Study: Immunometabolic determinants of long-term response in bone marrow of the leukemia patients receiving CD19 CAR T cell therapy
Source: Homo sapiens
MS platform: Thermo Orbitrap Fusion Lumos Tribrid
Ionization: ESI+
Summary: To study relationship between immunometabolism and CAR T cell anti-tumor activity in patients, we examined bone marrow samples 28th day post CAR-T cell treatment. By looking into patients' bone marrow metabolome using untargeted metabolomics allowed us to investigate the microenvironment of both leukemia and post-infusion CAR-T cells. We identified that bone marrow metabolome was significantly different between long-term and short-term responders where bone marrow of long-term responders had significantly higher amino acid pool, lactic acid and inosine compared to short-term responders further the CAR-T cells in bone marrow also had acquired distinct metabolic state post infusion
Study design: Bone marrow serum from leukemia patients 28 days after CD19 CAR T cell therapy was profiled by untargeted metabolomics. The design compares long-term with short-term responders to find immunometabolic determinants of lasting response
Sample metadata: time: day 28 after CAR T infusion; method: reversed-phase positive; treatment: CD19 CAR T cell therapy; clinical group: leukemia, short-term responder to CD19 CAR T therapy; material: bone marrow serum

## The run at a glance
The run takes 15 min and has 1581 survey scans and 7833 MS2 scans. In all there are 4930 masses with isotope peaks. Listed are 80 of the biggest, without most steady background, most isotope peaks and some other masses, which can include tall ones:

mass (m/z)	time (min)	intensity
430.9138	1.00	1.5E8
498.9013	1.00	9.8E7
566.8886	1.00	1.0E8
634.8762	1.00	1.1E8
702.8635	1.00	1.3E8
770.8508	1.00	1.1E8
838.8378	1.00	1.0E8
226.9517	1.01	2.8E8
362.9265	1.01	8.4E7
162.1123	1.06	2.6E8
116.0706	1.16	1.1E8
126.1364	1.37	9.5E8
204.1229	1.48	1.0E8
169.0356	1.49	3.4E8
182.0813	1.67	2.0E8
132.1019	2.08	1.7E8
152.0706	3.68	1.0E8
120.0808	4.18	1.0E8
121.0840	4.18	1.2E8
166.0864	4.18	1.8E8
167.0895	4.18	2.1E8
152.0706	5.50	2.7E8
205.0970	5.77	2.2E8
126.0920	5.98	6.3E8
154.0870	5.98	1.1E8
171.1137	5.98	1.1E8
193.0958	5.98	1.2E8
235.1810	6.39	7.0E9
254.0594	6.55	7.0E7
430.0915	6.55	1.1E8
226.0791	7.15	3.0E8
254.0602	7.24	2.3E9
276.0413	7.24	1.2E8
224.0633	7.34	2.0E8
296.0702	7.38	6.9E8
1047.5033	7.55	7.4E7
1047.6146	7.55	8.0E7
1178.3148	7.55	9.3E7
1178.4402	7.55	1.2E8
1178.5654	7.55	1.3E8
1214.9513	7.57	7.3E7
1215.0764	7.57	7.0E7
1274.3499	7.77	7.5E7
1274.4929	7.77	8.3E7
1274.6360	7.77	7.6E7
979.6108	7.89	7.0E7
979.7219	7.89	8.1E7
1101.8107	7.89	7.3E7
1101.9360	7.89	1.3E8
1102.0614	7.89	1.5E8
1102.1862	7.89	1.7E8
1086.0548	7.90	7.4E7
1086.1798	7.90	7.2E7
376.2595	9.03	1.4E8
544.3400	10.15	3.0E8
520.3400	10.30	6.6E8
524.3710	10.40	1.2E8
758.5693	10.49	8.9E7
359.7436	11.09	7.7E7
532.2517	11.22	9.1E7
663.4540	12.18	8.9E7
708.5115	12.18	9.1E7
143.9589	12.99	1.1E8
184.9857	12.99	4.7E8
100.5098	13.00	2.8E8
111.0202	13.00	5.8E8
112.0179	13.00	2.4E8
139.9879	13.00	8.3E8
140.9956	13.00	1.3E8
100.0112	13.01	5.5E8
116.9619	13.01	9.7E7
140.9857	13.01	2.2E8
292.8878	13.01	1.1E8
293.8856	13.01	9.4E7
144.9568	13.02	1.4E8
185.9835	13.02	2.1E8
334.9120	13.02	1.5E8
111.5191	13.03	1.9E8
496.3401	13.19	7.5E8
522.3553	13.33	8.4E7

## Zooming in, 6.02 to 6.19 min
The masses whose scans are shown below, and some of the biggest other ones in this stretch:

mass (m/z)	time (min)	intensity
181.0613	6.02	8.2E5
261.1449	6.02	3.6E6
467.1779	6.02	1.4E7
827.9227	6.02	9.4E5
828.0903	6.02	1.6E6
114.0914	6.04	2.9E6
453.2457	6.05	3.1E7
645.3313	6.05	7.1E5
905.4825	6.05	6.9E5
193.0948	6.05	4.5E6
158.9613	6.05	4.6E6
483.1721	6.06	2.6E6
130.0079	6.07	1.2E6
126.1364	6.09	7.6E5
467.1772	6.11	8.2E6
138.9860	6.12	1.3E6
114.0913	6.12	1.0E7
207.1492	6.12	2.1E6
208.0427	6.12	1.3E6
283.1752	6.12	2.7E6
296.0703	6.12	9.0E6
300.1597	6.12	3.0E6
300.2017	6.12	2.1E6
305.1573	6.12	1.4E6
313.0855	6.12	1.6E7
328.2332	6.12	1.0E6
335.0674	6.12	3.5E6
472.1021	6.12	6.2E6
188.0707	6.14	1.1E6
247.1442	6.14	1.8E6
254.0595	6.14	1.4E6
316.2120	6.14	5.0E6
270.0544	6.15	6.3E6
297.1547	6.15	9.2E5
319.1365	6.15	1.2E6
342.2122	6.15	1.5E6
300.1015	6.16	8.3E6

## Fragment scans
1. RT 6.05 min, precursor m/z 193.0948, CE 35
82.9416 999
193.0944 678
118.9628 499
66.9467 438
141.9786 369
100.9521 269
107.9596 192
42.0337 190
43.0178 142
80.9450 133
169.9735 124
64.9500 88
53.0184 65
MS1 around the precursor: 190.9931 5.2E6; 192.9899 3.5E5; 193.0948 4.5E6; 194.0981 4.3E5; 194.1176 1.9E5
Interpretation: Composition C8H14N2NaO2+; not identified further. Another ion of the same compound would help confirm this. Some main peaks are unassigned, so the spectrum may be mixed.

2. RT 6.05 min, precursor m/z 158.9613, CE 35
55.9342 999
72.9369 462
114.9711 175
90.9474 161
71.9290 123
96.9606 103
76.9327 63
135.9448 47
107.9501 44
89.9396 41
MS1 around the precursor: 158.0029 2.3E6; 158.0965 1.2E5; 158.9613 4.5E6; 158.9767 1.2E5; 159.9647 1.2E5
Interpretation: Likely salt cluster ion.

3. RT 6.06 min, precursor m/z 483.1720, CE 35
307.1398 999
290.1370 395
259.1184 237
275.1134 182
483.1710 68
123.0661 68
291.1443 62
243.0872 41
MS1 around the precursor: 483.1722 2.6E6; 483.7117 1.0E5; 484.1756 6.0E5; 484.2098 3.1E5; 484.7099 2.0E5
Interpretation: Losses from the precursor: C6H8O6 to 307.1398. Low-mass fragments fit 123.0661 C5H7N4+. Formula candidates: C20H27N4O10+ 0.48.

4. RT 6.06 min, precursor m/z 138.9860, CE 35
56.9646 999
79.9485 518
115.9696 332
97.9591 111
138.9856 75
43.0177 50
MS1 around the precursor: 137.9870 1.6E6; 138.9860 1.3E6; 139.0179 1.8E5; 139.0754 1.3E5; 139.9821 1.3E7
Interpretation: Likely inorganic or metal-containing ion.

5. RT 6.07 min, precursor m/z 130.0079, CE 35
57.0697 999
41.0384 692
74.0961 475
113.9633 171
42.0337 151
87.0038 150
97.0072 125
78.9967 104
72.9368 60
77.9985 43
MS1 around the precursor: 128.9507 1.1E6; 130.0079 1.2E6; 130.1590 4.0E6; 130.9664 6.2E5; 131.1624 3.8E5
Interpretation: Low-mass fragments fit 42.0337 C2H4N+. The spectrum may be mixed.

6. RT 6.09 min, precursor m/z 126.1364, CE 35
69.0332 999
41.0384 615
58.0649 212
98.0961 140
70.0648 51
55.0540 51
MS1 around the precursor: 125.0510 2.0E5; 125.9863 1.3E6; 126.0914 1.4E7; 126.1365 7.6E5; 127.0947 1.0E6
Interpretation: Unknown. The spectrum may be mixed.

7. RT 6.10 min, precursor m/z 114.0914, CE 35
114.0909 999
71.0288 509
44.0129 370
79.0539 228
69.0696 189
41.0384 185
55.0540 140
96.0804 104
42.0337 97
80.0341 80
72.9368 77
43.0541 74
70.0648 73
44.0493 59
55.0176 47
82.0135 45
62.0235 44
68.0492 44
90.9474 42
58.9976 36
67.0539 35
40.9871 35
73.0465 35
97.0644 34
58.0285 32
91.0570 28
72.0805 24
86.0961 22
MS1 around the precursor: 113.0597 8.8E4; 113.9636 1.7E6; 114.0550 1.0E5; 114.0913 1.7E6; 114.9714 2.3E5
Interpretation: Composition C6H12NO+; not identified further. Likely class: Lactams. The spectrum may be mixed.
Annotated peaks: 41.0384 C3H5+ (C3H7NO lost); 42.0337 C2H4N+ (C4H8O lost); 43.0541 C3H7+ (C3H5NO lost); 44.0129 CH2NO+ (C5H10 lost); 44.0493 C2H6N+ (C4H6O lost); 55.0176 C3H3O+ (C3H9N lost); 55.0540 C4H7+ (C2H5NO lost); 58.0285 C2H4NO+ (C4H8 lost); 67.0539 C5H7+ (CH5NO lost); 68.0492 C4H6N+ (C2H6O lost); 69.0696 C5H9+ (CH3NO lost); 70.0648 C4H8N+ (C2H4O lost); 72.0805 C4H10N+ (C2H2O lost); 79.0539 C6H7+ (H2O + NH3 lost); 86.0961 C5H12N+ (CO lost); 96.0804 C6H10N+ (H2O lost); 97.0644 C6H9O+ (NH3 lost); 114.0909 precursor

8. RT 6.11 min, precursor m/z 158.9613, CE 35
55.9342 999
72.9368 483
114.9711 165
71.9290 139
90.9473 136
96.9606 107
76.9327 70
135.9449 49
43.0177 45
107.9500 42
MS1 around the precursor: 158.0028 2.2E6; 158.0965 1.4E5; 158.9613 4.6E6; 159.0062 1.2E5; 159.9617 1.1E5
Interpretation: Likely salt cluster ion.

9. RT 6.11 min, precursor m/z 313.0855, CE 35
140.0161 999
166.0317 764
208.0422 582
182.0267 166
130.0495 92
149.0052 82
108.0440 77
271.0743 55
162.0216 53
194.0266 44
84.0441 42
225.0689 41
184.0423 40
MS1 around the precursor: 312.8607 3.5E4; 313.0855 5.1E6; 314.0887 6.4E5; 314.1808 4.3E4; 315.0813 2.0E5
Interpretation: [M+H]+ of C13H16N2O5S, probably Acetaminophen mercapturate, CC(=O)Nc1ccc(O)c(SCC(NC(C)=O)C(=O)O)c1. Likely class: Carboxylic acids and derivatives.
Structure candidates for C13H16N2O5S [M+H]+, most likely first: Acetaminophen mercapturate, CC(=O)Nc1ccc(O)c(SCC(NC(C)=O)C(=O)O)c1 (73%); none of these (27%)
Annotated peaks: 84.0441 C4H6NO+; 108.0440 C6H6NO+; 130.0495 C5H8NO3+; 140.0161 C6H6NOS+; 149.0052 C8H5OS+; 162.0216 C5H8NO3S+; 166.0317 C8H8NOS+; 182.0267 C8H8NO2S+; 184.0423 C8H10NO2S+; 194.0266 C9H8NO2S+; 208.0422 C10H10NO2S+; 225.0689 C10H13N2O2S+ (C3H4O3 lost); 271.0743 C11H15N2O4S+ (C2H2O lost)

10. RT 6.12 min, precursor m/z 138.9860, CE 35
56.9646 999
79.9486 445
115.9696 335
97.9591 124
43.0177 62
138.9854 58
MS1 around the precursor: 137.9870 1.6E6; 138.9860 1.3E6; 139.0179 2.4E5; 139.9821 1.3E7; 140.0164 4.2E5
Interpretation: Likely inorganic or metal-containing ion.

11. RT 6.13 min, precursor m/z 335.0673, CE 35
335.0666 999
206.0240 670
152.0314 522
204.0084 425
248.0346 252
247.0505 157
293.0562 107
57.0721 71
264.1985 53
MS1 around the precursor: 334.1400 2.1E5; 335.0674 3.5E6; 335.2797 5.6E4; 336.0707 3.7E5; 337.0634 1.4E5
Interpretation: Appears at about the same time as scan 9, and together they fit one molecule, C13H16N2O5S, as [M+H]+ there and [M+Na]+ here. [M+Na]+ of C13H16N2O5S, probably Acetaminophen mercapturate, CC(=O)Nc1ccc(O)c(SCC(NC(C)=O)C(=O)O)c1. Likely class: Carboxylic acids and derivatives.
Structure candidates for C13H16N2O5S [M+Na]+, most likely first: Acetaminophen mercapturate, CC(=O)Nc1ccc(O)c(SCC(NC(C)=O)C(=O)O)c1 (73%); none of these (27%)
Annotated peaks: 152.0314 C5H7NNaO3+; 204.0084 C8H7NNaO2S+; 206.0240 C8H9NNaO2S+; 247.0505 C10H12N2NaO2S+ (C3H4O3 lost); 248.0346 C10H11NNaO3S+ (C3H5NO2 lost); 293.0562 C11H14N2NaO4S+ (C2H2O lost); 335.0666 precursor

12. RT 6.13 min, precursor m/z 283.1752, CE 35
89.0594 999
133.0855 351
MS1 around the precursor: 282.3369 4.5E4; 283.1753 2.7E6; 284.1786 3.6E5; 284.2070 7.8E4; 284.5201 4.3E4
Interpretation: [M+H]+ of C12H26O7; best candidate, uncertain: Hexaethylene glycol, OCCOCCOCCOCCOCCOCCO. Likely class: Organooxygen compounds.
Structure candidates for C12H26O7 [M+H]+, most likely first: Hexaethylene glycol, OCCOCCOCCOCCOCCOCCO (60%); none of these (40%)
Annotated peaks: 89.0594 C4H9O2+; 133.0855 C6H13O3+

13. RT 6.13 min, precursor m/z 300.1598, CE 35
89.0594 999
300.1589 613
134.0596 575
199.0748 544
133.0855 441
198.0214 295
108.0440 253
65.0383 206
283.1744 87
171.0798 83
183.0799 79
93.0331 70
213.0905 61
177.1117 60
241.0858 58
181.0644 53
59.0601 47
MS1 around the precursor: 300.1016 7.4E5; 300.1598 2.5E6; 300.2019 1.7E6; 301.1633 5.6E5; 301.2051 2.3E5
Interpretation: Best ion formula, uncertain: C18H22NO3+. Likely class: Morphinans. The spectrum may be mixed.
Structure candidates for C18H21NO3 [M+H]+, most likely first: Hydrocodone, COc1ccc2c3c1OC1C(=O)CCC4C(C2)N(C)CCC314 (28%); Codeine, COc1ccc2c3c1OC1C(O)C=CC4C(C2)N(C)CCC341 (5%); COC1=CCC2C3Cc4ccc(O)c5c4C2(CCN3C)C1O5 (4%); none of these (63%)
Annotated peaks: 65.0383 C5H5+; 93.0331 C6H5O+; 108.0440 C6H6NO+; 134.0596 C8H8NO+; 171.0798 C12H11O+; 181.0644 C13H9O+; 183.0799 C13H11O+; 199.0748 C13H11O2+; 213.0905 C14H13O2+ (C4H9NO lost); 241.0858 C15H13O3+ (C3H9N lost); 300.1589 precursor

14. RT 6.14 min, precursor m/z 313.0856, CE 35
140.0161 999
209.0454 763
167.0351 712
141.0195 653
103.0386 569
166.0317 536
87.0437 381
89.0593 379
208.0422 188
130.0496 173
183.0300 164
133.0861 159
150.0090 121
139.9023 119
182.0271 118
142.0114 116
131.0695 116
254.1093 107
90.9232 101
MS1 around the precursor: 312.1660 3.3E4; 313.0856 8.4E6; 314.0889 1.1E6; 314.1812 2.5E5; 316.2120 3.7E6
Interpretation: [M+H]+ of C13H16N2O5S; best candidate, uncertain: Acetaminophen mercapturate, CC(=O)Nc1ccc(O)c(SCC(NC(C)=O)C(=O)O)c1.
Structure candidates for C13H16N2O5S [M+H]+, most likely first: Acetaminophen mercapturate, CC(=O)Nc1ccc(O)c(SCC(NC(C)=O)C(=O)O)c1 (57%); none of these (43%)
Annotated peaks: 87.0437 C4H7O2+; 89.0593 C4H9O2+; 103.0386 C4H7O3+; 130.0496 C5H8NO3+; 131.0695 C6H11O3+; 133.0861 C6H13O3+; 140.0161 C6H6NOS+; 166.0317 C8H8NOS+; 182.0271 C8H8NO2S+; 208.0422 C10H10NO2S+

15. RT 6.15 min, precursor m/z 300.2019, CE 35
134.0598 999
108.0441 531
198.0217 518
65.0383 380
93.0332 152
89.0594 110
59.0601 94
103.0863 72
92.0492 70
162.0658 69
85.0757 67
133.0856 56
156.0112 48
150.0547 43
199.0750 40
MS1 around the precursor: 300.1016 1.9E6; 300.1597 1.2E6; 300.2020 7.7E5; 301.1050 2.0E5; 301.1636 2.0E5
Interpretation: Appears at about the same time as scan 12, and the two masses fit one molecule, C12H26O7, as [M+H]+ there and [M+NH4]+ here. That would make the ion C12H30NO7+.
Annotated peaks: 65.0383 C5H5+; 89.0594 C4H9O2+; 93.0332 C6H5O+; 133.0856 C6H13O3+

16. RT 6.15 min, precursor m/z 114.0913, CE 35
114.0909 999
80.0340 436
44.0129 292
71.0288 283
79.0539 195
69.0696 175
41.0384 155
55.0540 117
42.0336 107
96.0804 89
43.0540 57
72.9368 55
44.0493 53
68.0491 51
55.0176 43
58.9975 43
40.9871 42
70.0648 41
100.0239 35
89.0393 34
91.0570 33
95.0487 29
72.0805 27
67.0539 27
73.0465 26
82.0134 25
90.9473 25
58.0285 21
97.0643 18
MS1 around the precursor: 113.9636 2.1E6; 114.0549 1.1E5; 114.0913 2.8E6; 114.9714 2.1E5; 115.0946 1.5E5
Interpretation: Composition C6H12NO+; not identified further. Likely class: Lactams.
Annotated peaks: 41.0384 C3H5+ (C3H7NO lost); 42.0336 C2H4N+ (C4H8O lost); 43.0540 C3H7+ (C3H5NO lost); 44.0129 CH2NO+ (C5H10 lost); 44.0493 C2H6N+ (C4H6O lost); 55.0176 C3H3O+ (C3H9N lost); 55.0540 C4H7+ (C2H5NO lost); 58.0285 C2H4NO+ (C4H8 lost); 67.0539 C5H7+ (CH5NO lost); 68.0491 C4H6N+ (C2H6O lost); 69.0696 C5H9+ (CH3NO lost); 70.0648 C4H8N+ (C2H4O lost); 72.0805 C4H10N+ (C2H2O lost); 79.0539 C6H7+ (H2O + NH3 lost); 96.0804 C6H10N+ (H2O lost); 97.0643 C6H9O+ (NH3 lost); 114.0909 precursor

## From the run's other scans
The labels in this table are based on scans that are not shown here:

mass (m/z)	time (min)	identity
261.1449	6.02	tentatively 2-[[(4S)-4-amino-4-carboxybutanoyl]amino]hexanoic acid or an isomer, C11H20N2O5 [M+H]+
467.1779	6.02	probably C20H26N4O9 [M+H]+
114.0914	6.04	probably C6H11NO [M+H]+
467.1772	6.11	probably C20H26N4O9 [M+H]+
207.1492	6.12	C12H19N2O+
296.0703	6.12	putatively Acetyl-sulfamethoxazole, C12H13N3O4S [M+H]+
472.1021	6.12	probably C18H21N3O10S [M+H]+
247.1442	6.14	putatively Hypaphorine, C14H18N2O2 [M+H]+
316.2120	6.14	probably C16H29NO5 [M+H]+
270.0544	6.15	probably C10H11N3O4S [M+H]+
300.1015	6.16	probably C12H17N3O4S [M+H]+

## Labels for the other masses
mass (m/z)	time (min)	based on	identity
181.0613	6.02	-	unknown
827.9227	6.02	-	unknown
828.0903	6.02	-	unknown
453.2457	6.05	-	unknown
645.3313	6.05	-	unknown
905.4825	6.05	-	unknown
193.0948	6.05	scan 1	probably C8H14N2NaO2+ (the spectrum may be mixed)
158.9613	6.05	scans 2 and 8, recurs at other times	probably a salt cluster ion (perhaps background, or a peak's tail)
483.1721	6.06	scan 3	unknown
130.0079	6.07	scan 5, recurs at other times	unknown (perhaps background, or a peak's tail)
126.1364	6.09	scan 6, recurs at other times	unknown (perhaps background, or a peak's tail)
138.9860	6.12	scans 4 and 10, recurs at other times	probably an inorganic or metal-containing ion (perhaps background, or a peak's tail)
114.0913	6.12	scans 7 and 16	C6H12NO+ (the spectrum may be mixed)
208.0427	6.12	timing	probably an in-source fragment of the molecule that gives 313.0855 (likely Acetaminophen mercapturate)
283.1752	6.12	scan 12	tentatively Hexaethylene glycol, C12H26O7 [M+H]+, usually a lab contaminant
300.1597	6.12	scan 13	tentatively C18H22NO3+ (the spectrum may be mixed)
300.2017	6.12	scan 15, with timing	probably [M+NH4]+ of the molecule that gives 283.1752 (tentatively Hexaethylene glycol), usually a lab contaminant
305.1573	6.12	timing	probably [M+Na]+ of the molecule that gives 283.1752 (tentatively Hexaethylene glycol), usually a lab contaminant
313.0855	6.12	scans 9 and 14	likely Acetaminophen mercapturate, C13H16N2O5S [M+H]+
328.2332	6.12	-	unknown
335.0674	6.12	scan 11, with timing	probably [M+Na]+ of the molecule that gives 313.0855 (likely Acetaminophen mercapturate)
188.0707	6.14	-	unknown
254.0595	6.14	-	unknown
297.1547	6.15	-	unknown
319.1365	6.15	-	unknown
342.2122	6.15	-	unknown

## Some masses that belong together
- At 6.12 min, 3 masses probably come from one molecule, likely Acetaminophen mercapturate (C13H16N2O5S): 313.0855 [M+H]+, 335.0674 [M+Na]+ and 208.0427 fragment.
- At 6.12 min, 3 masses probably come from one molecule, tentatively Hexaethylene glycol (C12H26O7), usually a lab contaminant: 283.1752 [M+H]+, 305.1573 [M+Na]+ and 300.2017 [M+NH4]+.